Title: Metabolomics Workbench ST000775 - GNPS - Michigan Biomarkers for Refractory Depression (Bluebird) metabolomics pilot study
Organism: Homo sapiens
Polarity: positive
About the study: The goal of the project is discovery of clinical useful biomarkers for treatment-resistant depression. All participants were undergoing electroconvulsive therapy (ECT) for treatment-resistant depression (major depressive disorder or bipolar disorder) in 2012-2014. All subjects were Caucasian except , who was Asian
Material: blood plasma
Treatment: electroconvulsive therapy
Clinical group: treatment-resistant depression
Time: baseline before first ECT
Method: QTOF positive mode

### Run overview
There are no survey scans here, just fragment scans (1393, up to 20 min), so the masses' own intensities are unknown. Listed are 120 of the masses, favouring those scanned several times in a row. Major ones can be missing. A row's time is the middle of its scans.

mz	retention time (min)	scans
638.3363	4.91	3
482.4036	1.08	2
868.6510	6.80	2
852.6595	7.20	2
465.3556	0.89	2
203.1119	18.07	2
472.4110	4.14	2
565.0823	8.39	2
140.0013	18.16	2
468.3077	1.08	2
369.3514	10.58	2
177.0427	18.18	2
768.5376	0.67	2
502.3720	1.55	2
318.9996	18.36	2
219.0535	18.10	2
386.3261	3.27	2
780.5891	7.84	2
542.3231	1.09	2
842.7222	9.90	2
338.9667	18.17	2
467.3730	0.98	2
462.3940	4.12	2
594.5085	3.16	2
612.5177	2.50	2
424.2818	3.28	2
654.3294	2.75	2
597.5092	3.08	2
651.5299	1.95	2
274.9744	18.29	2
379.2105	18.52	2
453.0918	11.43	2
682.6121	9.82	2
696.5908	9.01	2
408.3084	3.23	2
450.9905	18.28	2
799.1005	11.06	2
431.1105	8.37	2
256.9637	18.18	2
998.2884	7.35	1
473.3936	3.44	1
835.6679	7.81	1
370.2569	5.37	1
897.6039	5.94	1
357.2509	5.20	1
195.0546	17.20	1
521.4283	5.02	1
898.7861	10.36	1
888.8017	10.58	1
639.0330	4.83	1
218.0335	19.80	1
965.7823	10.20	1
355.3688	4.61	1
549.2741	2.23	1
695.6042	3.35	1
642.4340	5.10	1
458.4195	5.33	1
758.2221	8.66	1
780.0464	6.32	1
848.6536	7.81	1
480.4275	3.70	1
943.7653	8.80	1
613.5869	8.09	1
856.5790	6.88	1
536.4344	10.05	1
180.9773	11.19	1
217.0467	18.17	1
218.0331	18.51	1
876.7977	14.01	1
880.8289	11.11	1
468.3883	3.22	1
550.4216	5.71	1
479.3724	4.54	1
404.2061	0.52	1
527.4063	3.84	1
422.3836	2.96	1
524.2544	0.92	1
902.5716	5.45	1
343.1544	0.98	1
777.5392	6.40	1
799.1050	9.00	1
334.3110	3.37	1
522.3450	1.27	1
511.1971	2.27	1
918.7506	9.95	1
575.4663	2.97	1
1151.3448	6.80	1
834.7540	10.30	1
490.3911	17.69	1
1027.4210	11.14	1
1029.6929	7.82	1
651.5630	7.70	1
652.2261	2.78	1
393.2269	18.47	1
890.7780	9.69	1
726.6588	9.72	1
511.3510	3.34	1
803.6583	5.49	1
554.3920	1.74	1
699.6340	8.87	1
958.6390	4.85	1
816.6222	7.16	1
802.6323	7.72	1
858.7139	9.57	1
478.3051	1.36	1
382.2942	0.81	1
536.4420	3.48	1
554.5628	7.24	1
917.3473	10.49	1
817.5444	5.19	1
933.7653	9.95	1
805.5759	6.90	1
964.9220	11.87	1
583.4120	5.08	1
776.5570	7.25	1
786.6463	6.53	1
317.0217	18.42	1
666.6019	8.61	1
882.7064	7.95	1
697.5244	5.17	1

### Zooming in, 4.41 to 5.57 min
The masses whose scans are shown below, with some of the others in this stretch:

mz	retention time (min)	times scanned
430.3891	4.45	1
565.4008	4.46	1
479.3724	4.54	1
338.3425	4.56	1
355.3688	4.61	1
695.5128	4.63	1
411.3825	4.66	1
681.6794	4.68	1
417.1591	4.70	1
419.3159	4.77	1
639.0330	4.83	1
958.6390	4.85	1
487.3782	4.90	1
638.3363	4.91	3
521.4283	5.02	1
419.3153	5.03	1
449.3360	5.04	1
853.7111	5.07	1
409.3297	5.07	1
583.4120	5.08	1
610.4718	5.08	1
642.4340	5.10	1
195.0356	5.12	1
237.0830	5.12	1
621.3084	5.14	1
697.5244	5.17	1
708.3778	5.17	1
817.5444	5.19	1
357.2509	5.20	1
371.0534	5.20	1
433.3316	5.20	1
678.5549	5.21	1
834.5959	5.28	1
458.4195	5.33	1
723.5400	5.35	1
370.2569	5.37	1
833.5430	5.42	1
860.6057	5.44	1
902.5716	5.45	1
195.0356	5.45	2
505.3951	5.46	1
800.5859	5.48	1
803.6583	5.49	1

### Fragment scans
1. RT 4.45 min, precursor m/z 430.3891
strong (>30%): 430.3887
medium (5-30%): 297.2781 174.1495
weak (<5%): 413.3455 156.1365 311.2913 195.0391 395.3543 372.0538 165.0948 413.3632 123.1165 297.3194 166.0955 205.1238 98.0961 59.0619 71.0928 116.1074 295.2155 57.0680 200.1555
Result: Mass differences fit H2O + NH3 to 395.3543. Small ions: 123.1165 C9H15+, 98.0961 C6H12N+. No confident formula. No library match.

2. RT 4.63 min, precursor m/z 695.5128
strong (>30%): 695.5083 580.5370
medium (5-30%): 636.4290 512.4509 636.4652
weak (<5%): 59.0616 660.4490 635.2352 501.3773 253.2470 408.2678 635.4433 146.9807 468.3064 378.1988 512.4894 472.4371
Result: Ion formula C37H73N2NaO6P+; adduct and structure open.

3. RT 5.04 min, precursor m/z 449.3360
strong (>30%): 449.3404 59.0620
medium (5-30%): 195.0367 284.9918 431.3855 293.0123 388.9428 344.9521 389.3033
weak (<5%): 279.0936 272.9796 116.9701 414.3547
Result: Tentative composition C29H46NaO2+. This ion alone may not settle the call.

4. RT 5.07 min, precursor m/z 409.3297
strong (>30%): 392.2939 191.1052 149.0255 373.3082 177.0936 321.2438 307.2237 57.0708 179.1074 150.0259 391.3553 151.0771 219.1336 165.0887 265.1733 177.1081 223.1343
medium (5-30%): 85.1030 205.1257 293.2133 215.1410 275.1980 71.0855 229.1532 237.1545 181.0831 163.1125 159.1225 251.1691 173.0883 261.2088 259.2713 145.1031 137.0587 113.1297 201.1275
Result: Mass differences fit 2 H2O to 373.3082. Small ions: 163.1125 C11H15O+, 71.0855 C5H11+, 57.0708 C4H9+. No confident formula. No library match.

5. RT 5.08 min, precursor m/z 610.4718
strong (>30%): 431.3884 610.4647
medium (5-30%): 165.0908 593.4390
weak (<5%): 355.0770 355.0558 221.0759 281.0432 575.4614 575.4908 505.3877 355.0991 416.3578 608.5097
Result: [M+NH4]+ of C35H60O7; a weak lead is Cc1c(C)c2c(c(C)c1OC1OC(CO)C(O)C(O)C1O)CCC(C)(CCCC(C)CCCC(C)CCCC(C)C)O2 or something close to it. (p = 0.68). Likely class: Prenol lipids.
Peak assignments:
165.0908 C10H13O2+
431.3884 C29H51O2+
593.4390 C35H61O7+ (loss of NH3)
610.4647 C35H64NO7+ (precursor)

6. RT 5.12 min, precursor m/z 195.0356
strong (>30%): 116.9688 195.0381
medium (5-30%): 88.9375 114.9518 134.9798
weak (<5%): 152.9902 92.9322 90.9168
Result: Reads as inorganic or metal-containing ion. (p = 0.80)

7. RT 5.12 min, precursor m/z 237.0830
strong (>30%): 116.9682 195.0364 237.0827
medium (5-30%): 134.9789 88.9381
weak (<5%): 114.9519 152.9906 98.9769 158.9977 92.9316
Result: Reads as inorganic or metal-containing ion. (p = 0.93)

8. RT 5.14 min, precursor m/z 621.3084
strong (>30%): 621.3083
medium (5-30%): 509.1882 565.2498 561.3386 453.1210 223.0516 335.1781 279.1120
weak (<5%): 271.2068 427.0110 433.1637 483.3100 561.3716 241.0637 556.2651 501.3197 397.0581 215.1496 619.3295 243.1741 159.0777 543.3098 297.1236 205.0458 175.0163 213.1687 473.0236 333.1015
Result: Likely formula C33H50O7P2 ([M+H]+, ion C33H51O7P2+). (p = 0.89). Likely class: Benzene and substituted derivatives.
Peak assignments:
223.0516 C11H12O3P+
243.1741 C17H23O+
271.2068 C19H27O+
279.1120 C8H25O6P2+
397.0581 C17H19O7P2+
453.1210 C21H27O7P2+
509.1882 C25H35O7P2+
565.2498 C29H43O7P2+ (loss of C4H8)
621.3083 C33H51O7P2+ (precursor)

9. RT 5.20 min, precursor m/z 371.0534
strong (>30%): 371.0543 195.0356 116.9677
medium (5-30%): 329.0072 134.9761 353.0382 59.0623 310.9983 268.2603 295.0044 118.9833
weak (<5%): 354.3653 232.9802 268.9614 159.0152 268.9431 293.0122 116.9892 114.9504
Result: Reads as metal adduct ion. (p = 0.78)

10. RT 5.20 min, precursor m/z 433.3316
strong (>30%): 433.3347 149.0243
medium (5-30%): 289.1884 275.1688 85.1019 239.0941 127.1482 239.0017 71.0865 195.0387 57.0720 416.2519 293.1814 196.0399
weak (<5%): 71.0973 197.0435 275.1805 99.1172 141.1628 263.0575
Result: Ion formula C27H45O4+; adduct and structure open.

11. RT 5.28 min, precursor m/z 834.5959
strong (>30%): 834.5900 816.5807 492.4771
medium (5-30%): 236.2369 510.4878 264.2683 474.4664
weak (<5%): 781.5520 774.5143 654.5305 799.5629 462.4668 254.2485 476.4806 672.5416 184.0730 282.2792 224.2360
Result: Tentatively the lipid Hex2Cer 32:1;O2 (C44H83NO13, [M+H]+). (p = 0.57).
Peak assignments:
236.2369 C16H30N+
264.2683 C18H34N+
474.4664 C32H60NO+
492.4771 C32H62NO2+
510.4878 C32H64NO3+
654.5305 C38H72NO7+
781.5520 C44H77O11+ (loss of 2 H2O + NH3)
816.5807 C44H82NO12+ (loss of H2O)
834.5900 C44H84NO13+ (precursor)

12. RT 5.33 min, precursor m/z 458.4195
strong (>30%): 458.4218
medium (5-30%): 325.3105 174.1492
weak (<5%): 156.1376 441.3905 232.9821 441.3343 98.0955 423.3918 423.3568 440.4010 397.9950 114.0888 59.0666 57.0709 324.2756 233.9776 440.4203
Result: Likely formula C27H55NO4 ([M+H]+, ion C27H56NO4+). (p = 0.88). Likely class: Fatty Acyls. This scan alone may not settle the call.
Peak assignments:
57.0709 C4H9+
98.0955 C6H12N+
156.1376 C9H18NO+
174.1492 C9H20NO2+
325.3105 C21H41O2+
458.4218 C27H56NO4+ (precursor)

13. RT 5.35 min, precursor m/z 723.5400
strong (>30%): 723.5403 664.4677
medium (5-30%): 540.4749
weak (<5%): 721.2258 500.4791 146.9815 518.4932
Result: Tentatively the lipid SM 34:2;O2 (C39H77N2O6P, [M+Na]+). (p = 0.55).
Peak assignments:
664.4677 C36H68NNaO6P+ (loss of C3H9N)
723.5403 C39H77N2NaO6P+ (precursor)

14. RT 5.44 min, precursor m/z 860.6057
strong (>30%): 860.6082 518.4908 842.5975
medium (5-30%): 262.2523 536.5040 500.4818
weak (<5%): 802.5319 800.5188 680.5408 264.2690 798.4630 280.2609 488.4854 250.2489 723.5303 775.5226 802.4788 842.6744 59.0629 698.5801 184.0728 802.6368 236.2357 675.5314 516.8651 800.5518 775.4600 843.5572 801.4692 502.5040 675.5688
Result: Tentatively the lipid Hex2Cer 34:2;O2 (C46H85NO13, [M+H]+). (p = 0.82).
Peak assignments:
262.2523 C18H32N+
264.2690 C18H34N+
500.4818 C34H62NO+
518.4908 C34H64NO2+
536.5040 C34H66NO3+
802.5319 C42H76NO13+ (loss of C4H10)
842.5975 C46H84NO12+ (loss of H2O)
860.6082 C46H86NO13+ (precursor)

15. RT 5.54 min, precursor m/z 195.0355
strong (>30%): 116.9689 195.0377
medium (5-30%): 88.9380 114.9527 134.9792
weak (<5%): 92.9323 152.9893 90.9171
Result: Reads as inorganic or metal-containing ion. (p = 0.80)

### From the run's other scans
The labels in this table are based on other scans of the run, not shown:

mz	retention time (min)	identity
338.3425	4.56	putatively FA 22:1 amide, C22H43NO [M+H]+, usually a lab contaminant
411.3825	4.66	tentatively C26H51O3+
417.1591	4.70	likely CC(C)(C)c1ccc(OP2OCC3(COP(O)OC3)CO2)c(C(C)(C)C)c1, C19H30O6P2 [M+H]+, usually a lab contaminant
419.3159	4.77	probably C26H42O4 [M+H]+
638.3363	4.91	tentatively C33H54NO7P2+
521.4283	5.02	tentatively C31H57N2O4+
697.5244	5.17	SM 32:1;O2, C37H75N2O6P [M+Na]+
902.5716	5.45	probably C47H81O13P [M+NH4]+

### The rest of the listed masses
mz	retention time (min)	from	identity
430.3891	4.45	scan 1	unknown
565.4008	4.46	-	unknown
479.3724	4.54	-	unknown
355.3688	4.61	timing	probably [M+NH4]+ of the molecule that gives 338.3425 (putatively FA 22:1 amide), usually a lab contaminant
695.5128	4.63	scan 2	probably C37H73N2NaO6P+
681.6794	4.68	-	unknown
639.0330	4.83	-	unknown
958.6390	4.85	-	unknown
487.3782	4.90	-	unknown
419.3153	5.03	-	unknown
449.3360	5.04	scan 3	tentatively C29H46NaO2+
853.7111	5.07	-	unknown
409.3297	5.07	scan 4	unknown
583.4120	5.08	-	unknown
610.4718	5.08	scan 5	tentatively Cc1c(C)c2c(c(C)c1OC1OC(CO)C(O)C(O)C1O)CCC(C)(CCCC(C)CCCC(C)CCCC(C)C)O2 or an isomer, C35H60O7 [M+NH4]+
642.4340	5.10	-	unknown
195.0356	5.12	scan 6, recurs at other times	probably an inorganic or metal-containing ion (perhaps background, or a peak's tail)
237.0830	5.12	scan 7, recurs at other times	probably an inorganic or metal-containing ion (perhaps background, or a peak's tail)
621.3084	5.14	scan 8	probably C33H50O7P2 [M+H]+
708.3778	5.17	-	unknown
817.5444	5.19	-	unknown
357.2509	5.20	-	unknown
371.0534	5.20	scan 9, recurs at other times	probably a metal adduct ion (perhaps background, or a peak's tail)
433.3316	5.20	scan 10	probably C27H45O4+
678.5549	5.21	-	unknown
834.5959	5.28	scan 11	tentatively Hex2Cer 32:1;O2, C44H83NO13 [M+H]+
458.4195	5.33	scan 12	probably C27H55NO4 [M+H]+
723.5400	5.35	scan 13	tentatively SM 34:2;O2, C39H77N2O6P [M+Na]+
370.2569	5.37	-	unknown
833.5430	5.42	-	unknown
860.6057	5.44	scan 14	tentatively Hex2Cer 34:2;O2, C46H85NO13 [M+H]+
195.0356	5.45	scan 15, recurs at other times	probably an inorganic or metal-containing ion (perhaps background, or a peak's tail)
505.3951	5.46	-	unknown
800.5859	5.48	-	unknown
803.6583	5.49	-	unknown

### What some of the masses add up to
- At 4.56 min, 2 masses probably come from one molecule, putatively FA 22:1 amide (C22H43NO), usually a lab contaminant: 338.3425 [M+H]+ and 355.3688 [M+NH4]+.